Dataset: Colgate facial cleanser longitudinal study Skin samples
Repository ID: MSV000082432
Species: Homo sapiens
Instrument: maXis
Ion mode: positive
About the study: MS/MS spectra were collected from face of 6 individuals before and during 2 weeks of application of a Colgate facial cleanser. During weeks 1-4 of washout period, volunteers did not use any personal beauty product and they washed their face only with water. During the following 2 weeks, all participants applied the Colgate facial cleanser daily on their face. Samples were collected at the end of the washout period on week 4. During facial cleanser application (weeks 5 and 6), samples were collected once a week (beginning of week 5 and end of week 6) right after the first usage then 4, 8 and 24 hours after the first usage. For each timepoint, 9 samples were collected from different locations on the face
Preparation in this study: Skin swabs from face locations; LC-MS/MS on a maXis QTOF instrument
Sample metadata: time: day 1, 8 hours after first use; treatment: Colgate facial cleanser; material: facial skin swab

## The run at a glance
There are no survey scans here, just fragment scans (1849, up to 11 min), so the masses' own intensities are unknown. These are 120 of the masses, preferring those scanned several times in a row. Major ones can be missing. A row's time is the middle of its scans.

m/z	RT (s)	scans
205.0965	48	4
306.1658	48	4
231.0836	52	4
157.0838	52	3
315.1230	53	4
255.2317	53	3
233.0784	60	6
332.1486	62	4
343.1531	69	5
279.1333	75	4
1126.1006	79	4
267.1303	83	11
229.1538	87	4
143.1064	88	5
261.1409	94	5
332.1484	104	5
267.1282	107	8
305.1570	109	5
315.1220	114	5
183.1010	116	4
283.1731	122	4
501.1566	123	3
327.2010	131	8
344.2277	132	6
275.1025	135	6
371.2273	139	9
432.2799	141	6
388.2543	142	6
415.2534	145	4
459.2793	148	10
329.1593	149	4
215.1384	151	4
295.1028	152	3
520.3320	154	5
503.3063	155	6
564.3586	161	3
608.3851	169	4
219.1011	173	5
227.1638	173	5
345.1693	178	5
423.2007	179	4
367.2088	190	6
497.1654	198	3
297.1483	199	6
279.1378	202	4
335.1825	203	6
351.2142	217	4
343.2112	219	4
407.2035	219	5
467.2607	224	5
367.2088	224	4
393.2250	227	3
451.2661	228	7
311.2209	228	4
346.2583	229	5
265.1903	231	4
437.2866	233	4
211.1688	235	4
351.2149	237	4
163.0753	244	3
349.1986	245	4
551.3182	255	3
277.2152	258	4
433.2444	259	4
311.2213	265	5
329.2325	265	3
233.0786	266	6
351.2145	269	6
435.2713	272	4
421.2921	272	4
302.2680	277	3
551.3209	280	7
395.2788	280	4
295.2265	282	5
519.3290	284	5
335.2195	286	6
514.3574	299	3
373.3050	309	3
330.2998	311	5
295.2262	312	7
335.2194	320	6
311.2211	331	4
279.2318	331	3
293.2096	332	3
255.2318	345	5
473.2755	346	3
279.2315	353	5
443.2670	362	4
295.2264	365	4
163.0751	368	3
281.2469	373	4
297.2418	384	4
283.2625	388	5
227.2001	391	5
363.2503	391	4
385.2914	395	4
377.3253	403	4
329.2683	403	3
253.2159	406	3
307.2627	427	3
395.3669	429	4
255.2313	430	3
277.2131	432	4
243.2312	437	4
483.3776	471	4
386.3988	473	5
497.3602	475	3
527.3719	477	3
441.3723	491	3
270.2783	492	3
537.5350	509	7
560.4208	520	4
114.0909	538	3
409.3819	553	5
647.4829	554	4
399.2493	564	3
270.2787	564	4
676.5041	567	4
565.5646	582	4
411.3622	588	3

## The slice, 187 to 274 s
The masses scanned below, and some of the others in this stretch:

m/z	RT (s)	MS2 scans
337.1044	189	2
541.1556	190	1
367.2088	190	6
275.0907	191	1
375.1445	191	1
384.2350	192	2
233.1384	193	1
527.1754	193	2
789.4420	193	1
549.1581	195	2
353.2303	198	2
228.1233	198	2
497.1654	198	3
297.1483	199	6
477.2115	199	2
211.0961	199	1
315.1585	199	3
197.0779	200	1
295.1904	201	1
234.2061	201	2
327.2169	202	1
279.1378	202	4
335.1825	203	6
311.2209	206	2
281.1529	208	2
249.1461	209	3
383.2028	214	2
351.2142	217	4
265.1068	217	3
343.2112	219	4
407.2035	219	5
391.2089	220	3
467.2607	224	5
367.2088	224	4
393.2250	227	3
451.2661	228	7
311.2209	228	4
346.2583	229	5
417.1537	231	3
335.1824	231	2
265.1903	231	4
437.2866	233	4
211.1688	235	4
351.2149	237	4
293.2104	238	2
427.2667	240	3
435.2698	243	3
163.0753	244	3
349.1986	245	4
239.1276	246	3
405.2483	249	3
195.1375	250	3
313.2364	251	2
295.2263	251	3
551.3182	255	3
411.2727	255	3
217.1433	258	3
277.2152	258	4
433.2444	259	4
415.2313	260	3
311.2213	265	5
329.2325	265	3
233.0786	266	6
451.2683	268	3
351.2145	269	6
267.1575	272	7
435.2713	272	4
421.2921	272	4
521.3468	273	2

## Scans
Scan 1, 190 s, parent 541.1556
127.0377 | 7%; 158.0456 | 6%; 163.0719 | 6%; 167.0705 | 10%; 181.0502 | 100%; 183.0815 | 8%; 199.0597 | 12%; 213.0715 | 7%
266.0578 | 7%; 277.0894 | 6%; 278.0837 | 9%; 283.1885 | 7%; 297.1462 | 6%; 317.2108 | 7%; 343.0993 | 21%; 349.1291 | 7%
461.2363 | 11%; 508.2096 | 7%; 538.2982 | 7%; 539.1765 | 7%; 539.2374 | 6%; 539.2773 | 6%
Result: Tentative composition C24H29O14+. Confidence 0.58.
Assigned peaks: 127.0377: C6H7O3+ | 167.0705: C9H11O3+ | 181.0502: C9H9O4+ | 183.0815: C13H11O+ | 199.0597: C9H11O5+ | 277.0894: C11H17O8+ | 297.1462: C19H21O3+ | 343.0993: C15H19O9+ (C9H10O5 lost) | 349.1291: C18H21O7+ (C6H8O7 lost)
Chance of each structure for C24H28O14 [M+H]+: COc1cc(C(=O)OCC2OC(Oc3c(OC)cc(C(=O)O)cc3OC)C(O)C(O)C2O)cc(OC)c1O: 0.20 | COc1cc(C(=O)OCC2OC(OC(=O)c3cc(OC)c(O)c(OC)c3)C(O)C(O)C2O)cc(OC)c1O: 0.13 | something else: 0.67

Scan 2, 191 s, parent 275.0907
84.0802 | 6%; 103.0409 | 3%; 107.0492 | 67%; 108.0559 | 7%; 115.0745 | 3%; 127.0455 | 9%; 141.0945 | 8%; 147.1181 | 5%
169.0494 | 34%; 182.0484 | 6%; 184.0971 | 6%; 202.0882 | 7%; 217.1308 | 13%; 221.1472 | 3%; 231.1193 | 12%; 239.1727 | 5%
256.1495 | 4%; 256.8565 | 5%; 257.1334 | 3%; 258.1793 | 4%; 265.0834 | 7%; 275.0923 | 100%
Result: Tentatively phloretin, O=C(CCc1ccc(O)cc1)c1c(O)cc(O)cc1O or a related isomer (C15H14O5, [M+H]+). Confidence 0.65.
Assigned peaks: 107.0492: C7H7O+ (C8H8O4 lost) | 169.0494: C8H9O4+ (C7H6O lost) | 275.0923: C15H15O5+ precursor
Chance of each structure for C15H14O5 [M+H]+: phloretin, O=C(CCc1ccc(O)cc1)c1c(O)cc(O)cc1O: 0.43 | something else: 0.57

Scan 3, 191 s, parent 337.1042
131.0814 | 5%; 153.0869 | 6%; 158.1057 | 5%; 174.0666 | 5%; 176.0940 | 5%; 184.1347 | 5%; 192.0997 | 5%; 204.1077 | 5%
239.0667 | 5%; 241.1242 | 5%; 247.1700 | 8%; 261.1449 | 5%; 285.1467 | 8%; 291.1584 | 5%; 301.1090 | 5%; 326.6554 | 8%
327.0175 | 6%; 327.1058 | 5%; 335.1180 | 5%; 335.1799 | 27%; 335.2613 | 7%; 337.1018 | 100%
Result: Tentative composition C18H18NaO5+. This ion alone may not settle the call.

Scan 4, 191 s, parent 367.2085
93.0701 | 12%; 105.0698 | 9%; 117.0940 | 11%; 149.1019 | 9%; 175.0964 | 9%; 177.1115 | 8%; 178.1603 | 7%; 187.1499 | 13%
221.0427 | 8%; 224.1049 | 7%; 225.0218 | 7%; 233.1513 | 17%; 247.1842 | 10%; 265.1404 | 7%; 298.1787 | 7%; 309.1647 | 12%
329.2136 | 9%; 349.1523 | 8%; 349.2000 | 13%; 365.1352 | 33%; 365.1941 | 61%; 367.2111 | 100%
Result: Tentative composition C18H32NaO6+. This scan alone may not settle the call.

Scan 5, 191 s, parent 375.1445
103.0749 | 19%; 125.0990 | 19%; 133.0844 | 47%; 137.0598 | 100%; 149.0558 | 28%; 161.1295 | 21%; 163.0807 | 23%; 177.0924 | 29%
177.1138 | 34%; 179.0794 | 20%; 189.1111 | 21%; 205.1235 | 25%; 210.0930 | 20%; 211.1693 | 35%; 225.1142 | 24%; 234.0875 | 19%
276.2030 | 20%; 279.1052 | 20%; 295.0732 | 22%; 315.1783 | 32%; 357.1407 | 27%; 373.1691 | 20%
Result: The ion is C20H23O7+. This scan alone may not settle the call.

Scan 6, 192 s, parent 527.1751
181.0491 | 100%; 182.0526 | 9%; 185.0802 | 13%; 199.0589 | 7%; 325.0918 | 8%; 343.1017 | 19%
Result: Tentatively COc1cc(C(=O)OCC2OC(Oc3cc(OC)c(OC)c(OC)c3)C(O)C(O)C2O)cc(OC)c1O or a related isomer (C24H30O13, [M+H]+). Confidence 0.53. Likely class: Tannins.
Assigned peaks: 181.0491: C9H9O4+ | 185.0802: C9H13O4+ | 199.0589: C9H11O5+ | 325.0918: C15H17O8+ | 343.1017: C15H19O9+ (C9H12O4 lost)
Chance of each structure for C24H30O13 [M+H]+: COc1cc(C(=O)OCC2OC(Oc3cc(OC)c(OC)c(OC)c3)C(O)C(O)C2O)cc(OC)c1O: 0.12 | COc1cc(OC)c(OC2OC(COC(=O)c3cc(OC)c(O)c(OC)c3)C(O)C(O)C2O)c(OC)c1 (in silico): 0.04 | something else: 0.84

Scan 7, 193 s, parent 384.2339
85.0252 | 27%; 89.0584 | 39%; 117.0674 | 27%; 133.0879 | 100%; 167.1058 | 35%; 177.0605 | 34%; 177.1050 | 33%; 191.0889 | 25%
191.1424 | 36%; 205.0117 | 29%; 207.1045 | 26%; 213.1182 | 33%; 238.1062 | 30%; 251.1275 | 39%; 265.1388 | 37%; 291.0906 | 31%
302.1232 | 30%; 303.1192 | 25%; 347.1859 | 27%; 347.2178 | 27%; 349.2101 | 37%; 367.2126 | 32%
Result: Tentative composition C18H35NNaO6+. This ion alone may not settle the call.

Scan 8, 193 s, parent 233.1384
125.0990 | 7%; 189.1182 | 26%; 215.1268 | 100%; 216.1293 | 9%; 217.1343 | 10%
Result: Ion C11H21O5+, likely [M+H]+ of C11H20O5; structure open. This scan alone may not settle the call. Confidence 0.92.
Assigned peaks: 215.1268: C11H19O4+ (H2O lost)
Chance of each structure for C11H20O5 [M+H]+: 9-(2-hydroxyethoxy)-9-oxononanoic acid, O=C(O)CCCCCCCC(=O)OCCO (in silico): 0.17 | something else: 0.83

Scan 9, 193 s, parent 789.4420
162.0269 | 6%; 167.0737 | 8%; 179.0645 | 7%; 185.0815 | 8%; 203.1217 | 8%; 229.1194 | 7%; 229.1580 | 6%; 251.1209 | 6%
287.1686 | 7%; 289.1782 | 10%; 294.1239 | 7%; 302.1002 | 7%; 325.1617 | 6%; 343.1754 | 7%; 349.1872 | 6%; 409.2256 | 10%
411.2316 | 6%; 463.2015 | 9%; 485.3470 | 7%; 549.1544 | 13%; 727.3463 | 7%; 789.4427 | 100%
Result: Tentative composition C34H70NaO18+. This ion alone may not settle the call. Confidence 0.73.
Assigned peaks: 185.0815: C9H13O4+ | 229.1580: C16H21O+ | 343.1754: C17H27O7+ | 349.1872: C16H29O8+ | 463.2015: C17H35O14+ | 485.3470: C25H50NaO7+ | 789.4427: C34H70NaO18+ precursor

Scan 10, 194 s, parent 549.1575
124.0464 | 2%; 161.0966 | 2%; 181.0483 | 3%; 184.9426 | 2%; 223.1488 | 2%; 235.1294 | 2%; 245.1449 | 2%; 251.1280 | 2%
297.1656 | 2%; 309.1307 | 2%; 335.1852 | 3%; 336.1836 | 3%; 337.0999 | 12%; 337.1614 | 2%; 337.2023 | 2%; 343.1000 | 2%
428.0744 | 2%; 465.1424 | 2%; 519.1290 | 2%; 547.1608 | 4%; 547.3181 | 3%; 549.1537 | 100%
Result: Elutes with scan 6, and together they fit one molecule, C24H30O13, as [M+H]+ there and [M+Na]+ here. So this ion is probably C24H30NaO13+.

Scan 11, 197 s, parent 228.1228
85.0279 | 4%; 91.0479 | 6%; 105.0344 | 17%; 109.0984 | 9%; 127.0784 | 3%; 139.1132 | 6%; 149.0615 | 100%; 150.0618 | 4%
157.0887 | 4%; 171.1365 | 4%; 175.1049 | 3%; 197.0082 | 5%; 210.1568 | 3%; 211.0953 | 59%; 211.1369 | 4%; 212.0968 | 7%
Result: The ion is C11H18NO4+. This scan alone may not settle the call. Much of the strong signal is not assigned to this ion.

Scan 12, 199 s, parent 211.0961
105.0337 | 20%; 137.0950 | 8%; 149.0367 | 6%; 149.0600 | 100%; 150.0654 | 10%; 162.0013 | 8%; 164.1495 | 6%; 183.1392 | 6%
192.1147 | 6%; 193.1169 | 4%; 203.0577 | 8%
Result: Likely 2-(2-Hydroxyethoxy)ethyl benzoate, O=C(OCCOCCO)c1ccccc1 (C11H14O4, [M+H]+). This scan alone may not settle the call. Confidence 0.77.
Assigned peaks: 105.0337: C7H5O+ benzoyl | 137.0950: C9H13O+ (C2H2O3 lost) | 149.0600: C9H9O2+ (*CCOC(=O)c1ccccc1)
Chance of each structure for C11H14O4 [M+H]+: 2-(2-Hydroxyethoxy)ethyl benzoate, O=C(OCCOCCO)c1ccccc1: 0.77 | something else: 0.23

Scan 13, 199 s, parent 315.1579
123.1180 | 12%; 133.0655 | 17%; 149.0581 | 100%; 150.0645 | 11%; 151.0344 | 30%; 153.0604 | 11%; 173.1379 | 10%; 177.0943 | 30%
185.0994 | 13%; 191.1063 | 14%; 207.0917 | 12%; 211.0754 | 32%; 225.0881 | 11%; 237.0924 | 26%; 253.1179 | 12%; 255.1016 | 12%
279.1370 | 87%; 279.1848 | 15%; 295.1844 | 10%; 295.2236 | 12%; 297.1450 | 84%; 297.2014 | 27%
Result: Ion C19H23O4+, likely [M+H]+ of C19H22O4; structure open.

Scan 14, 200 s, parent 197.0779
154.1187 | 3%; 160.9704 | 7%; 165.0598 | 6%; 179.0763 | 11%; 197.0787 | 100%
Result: Tentative composition C8H14NaO4+. This scan alone may not settle the call.

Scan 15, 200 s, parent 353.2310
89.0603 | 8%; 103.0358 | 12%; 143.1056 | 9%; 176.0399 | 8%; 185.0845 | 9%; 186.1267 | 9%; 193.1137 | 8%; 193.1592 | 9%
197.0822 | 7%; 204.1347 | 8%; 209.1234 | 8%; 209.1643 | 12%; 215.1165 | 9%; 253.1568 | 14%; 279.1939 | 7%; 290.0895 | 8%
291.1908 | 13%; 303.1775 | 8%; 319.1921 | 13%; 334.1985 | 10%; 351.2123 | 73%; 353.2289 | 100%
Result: Tentative composition C20H33O5+. This scan alone may not settle the call.

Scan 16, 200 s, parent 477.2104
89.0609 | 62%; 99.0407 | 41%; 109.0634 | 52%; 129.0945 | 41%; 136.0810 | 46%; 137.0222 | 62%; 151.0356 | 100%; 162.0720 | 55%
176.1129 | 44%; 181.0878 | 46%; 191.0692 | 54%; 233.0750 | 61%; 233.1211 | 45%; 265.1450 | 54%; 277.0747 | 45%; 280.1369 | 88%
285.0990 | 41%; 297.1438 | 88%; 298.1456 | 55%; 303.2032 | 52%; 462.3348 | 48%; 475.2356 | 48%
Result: Tentative composition C25H33O9+. This scan alone may not settle the call. Much of the strong signal is not assigned to this ion.

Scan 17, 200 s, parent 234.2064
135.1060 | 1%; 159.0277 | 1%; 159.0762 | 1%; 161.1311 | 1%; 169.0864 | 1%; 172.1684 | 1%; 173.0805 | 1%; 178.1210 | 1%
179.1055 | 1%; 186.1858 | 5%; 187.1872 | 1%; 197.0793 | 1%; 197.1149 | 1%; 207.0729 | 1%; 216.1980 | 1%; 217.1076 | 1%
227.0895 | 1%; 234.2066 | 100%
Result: The ion is C12H28NO3+.

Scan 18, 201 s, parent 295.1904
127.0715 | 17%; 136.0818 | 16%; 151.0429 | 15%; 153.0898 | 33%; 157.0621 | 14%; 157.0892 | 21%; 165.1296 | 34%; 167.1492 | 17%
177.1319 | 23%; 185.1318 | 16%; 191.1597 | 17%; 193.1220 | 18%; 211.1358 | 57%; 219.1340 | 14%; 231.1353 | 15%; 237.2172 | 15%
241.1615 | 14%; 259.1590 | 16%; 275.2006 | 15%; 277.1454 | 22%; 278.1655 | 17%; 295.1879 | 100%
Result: Tentative composition C17H27O4+. Much of the strong signal is not assigned to this ion.

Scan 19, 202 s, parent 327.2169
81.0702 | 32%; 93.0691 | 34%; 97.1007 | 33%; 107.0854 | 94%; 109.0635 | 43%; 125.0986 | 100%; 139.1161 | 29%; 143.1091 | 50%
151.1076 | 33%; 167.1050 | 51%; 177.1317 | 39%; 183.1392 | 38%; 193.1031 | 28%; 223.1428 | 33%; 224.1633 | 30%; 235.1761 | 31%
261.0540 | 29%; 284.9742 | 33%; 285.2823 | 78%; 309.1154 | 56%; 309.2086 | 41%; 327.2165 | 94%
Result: Tentative composition C18H31O5+. This scan alone may not settle the call. Much of the strong signal is not assigned to this ion.

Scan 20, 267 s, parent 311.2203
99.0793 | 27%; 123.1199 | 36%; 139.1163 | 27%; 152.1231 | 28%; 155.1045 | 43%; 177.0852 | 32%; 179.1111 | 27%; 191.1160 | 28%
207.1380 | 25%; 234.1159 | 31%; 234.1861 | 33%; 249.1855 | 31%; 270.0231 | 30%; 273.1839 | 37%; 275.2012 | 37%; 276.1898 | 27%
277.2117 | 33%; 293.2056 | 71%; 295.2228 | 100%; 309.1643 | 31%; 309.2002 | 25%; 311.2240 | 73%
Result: The ion is C18H31O4+. This scan alone may not settle the call. Much of the strong signal is not assigned to this ion.

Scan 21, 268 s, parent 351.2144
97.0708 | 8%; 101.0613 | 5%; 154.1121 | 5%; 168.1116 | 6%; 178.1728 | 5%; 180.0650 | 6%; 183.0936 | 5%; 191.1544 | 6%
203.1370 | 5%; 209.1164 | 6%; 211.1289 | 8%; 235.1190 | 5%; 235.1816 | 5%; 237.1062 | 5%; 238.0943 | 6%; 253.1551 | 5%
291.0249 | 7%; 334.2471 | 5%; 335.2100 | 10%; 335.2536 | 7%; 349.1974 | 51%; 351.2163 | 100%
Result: Tentative composition C20H31O5+. This scan alone may not settle the call.

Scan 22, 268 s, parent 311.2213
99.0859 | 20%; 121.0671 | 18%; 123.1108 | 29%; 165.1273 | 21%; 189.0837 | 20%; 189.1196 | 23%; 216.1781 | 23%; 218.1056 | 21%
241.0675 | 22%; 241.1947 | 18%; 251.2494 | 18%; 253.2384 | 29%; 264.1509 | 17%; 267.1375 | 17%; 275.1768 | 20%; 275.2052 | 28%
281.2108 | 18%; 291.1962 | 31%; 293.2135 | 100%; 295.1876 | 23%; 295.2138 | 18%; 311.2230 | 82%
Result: Ion C18H31O4+, likely [M+H]+ of C18H30O4; structure open. Much of the strong signal is not assigned to this ion.

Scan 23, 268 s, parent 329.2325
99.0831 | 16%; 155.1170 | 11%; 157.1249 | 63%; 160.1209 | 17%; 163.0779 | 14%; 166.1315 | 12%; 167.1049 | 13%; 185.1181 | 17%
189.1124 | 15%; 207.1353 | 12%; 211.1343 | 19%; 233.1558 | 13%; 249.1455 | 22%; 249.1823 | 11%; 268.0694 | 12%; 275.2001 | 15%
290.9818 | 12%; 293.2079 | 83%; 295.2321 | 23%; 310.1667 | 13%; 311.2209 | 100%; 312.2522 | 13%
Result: Tentative composition C18H33O5+. Much of the strong signal is not assigned to this ion.

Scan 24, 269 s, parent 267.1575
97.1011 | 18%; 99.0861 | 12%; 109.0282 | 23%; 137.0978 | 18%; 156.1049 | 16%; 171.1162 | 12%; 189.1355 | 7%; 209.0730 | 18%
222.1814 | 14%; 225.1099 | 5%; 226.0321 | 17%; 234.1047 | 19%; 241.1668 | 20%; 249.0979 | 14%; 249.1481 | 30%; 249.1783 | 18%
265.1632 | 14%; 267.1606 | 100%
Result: Tentative composition C15H23O4+. This scan alone may not settle the call.

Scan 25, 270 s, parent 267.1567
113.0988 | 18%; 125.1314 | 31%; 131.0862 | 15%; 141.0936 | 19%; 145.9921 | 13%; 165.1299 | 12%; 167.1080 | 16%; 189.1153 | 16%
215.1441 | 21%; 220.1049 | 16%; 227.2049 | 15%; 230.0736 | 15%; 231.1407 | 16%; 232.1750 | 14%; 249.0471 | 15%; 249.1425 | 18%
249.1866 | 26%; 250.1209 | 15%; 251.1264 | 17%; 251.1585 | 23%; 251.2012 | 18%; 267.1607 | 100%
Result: Tentative composition C15H23O4+. This scan alone may not settle the call.

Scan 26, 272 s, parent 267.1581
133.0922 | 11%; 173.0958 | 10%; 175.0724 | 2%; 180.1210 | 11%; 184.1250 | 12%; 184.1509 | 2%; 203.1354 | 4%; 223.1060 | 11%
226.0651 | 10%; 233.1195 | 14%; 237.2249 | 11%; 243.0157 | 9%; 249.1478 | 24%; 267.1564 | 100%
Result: Ion C15H23O4+, likely [M+H]+ of C15H22O4; structure open.

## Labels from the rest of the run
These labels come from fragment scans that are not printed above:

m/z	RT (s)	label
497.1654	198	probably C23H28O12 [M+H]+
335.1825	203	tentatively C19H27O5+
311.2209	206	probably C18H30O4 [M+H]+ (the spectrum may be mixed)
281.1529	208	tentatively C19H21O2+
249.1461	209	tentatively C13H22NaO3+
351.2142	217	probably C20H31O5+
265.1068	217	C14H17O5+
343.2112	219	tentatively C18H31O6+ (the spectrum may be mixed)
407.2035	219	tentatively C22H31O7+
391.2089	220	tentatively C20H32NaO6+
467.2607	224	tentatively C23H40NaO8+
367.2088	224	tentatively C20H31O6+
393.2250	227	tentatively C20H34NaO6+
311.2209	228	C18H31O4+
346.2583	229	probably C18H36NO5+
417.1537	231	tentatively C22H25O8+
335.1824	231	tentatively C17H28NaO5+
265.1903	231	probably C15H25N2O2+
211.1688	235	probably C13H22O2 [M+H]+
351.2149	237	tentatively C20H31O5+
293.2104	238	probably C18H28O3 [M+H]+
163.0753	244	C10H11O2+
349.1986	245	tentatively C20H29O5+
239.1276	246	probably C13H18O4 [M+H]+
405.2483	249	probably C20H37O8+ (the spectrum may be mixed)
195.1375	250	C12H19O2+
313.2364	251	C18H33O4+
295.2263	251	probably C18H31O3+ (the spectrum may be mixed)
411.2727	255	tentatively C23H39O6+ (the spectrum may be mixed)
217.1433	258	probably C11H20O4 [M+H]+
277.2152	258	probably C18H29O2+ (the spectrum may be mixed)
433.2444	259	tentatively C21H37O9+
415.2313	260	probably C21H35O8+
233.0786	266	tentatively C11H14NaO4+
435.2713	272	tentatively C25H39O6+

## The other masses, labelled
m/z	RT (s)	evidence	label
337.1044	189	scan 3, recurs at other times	tentatively C18H18NaO5+ (perhaps background, or a peak's tail)
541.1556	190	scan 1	tentatively C24H29O14+
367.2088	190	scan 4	tentatively C18H32NaO6+
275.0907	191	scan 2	tentatively phloretin or an isomer, C15H14O5 [M+H]+
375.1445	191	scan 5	probably C20H23O7+
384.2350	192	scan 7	tentatively C18H35NNaO6+
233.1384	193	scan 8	probably C11H20O5 [M+H]+
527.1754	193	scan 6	tentatively COc1cc(C(=O)OCC2OC(Oc3cc(OC)c(OC)c(OC)c3)C(O)C(O)C2O)cc(OC)c1O or an isomer, C24H30O13 [M+H]+
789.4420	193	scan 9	tentatively C34H70NaO18+
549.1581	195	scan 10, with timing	probably [M+Na]+ of the molecule that gives 527.1754 (C24H30O13)
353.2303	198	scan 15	tentatively C20H33O5+
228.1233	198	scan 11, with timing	probably [M+NH4]+ of the molecule that gives 211.0961 (likely 2-(2-Hydroxyethoxy)ethyl benzoate), usually a lab contaminant
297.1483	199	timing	probably [M+H-H2O]+ of the molecule that gives 315.1585 (C19H22O4)
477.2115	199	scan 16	tentatively C25H33O9+ (the spectrum may be mixed)
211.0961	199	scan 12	likely 2-(2-Hydroxyethoxy)ethyl benzoate, C11H14O4 [M+H]+, usually a lab contaminant
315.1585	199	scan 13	probably C19H22O4 [M+H]+
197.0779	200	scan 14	tentatively C8H14NaO4+
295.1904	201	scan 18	tentatively C17H27O4+ (the spectrum may be mixed)
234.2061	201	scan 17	probably C12H28NO3+
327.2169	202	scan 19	tentatively C18H31O5+ (the spectrum may be mixed)
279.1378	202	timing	probably [M+H-2H2O]+ of the molecule that gives 315.1585 (C19H22O4)
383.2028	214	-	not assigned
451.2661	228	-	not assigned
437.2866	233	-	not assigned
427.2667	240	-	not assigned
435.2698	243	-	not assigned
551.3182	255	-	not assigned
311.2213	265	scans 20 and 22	probably C18H30O4 [M+H]+ (the spectrum may be mixed)
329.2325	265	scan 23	tentatively C18H33O5+ (the spectrum may be mixed)
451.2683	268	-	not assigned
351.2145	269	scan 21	tentatively C20H31O5+
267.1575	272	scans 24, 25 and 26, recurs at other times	probably C15H22O4 [M+H]+ (perhaps background, or a peak's tail)
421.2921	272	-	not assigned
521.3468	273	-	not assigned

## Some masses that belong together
- At 193 s, 2 masses probably come from one molecule, tentatively COc1cc(C(=O)OCC2OC(Oc3cc(OC)c(OC)c(OC)c3)C(O)C(O)C2O)cc(OC)c1O or an isomer (C24H30O13): 527.1754 [M+H]+ and 549.1581 [M+Na]+.
- At 199 s, 2 masses probably come from one molecule, likely 2-(2-Hydroxyethoxy)ethyl benzoate (C11H14O4), usually a lab contaminant: 211.0961 [M+H]+ and 228.1233 [M+NH4]+.
- At 199 s, 3 masses probably come from one molecule, C19H22O4: 315.1585 [M+H]+, 297.1483 [M+H-H2O]+ and 279.1378 [M+H-2H2O]+.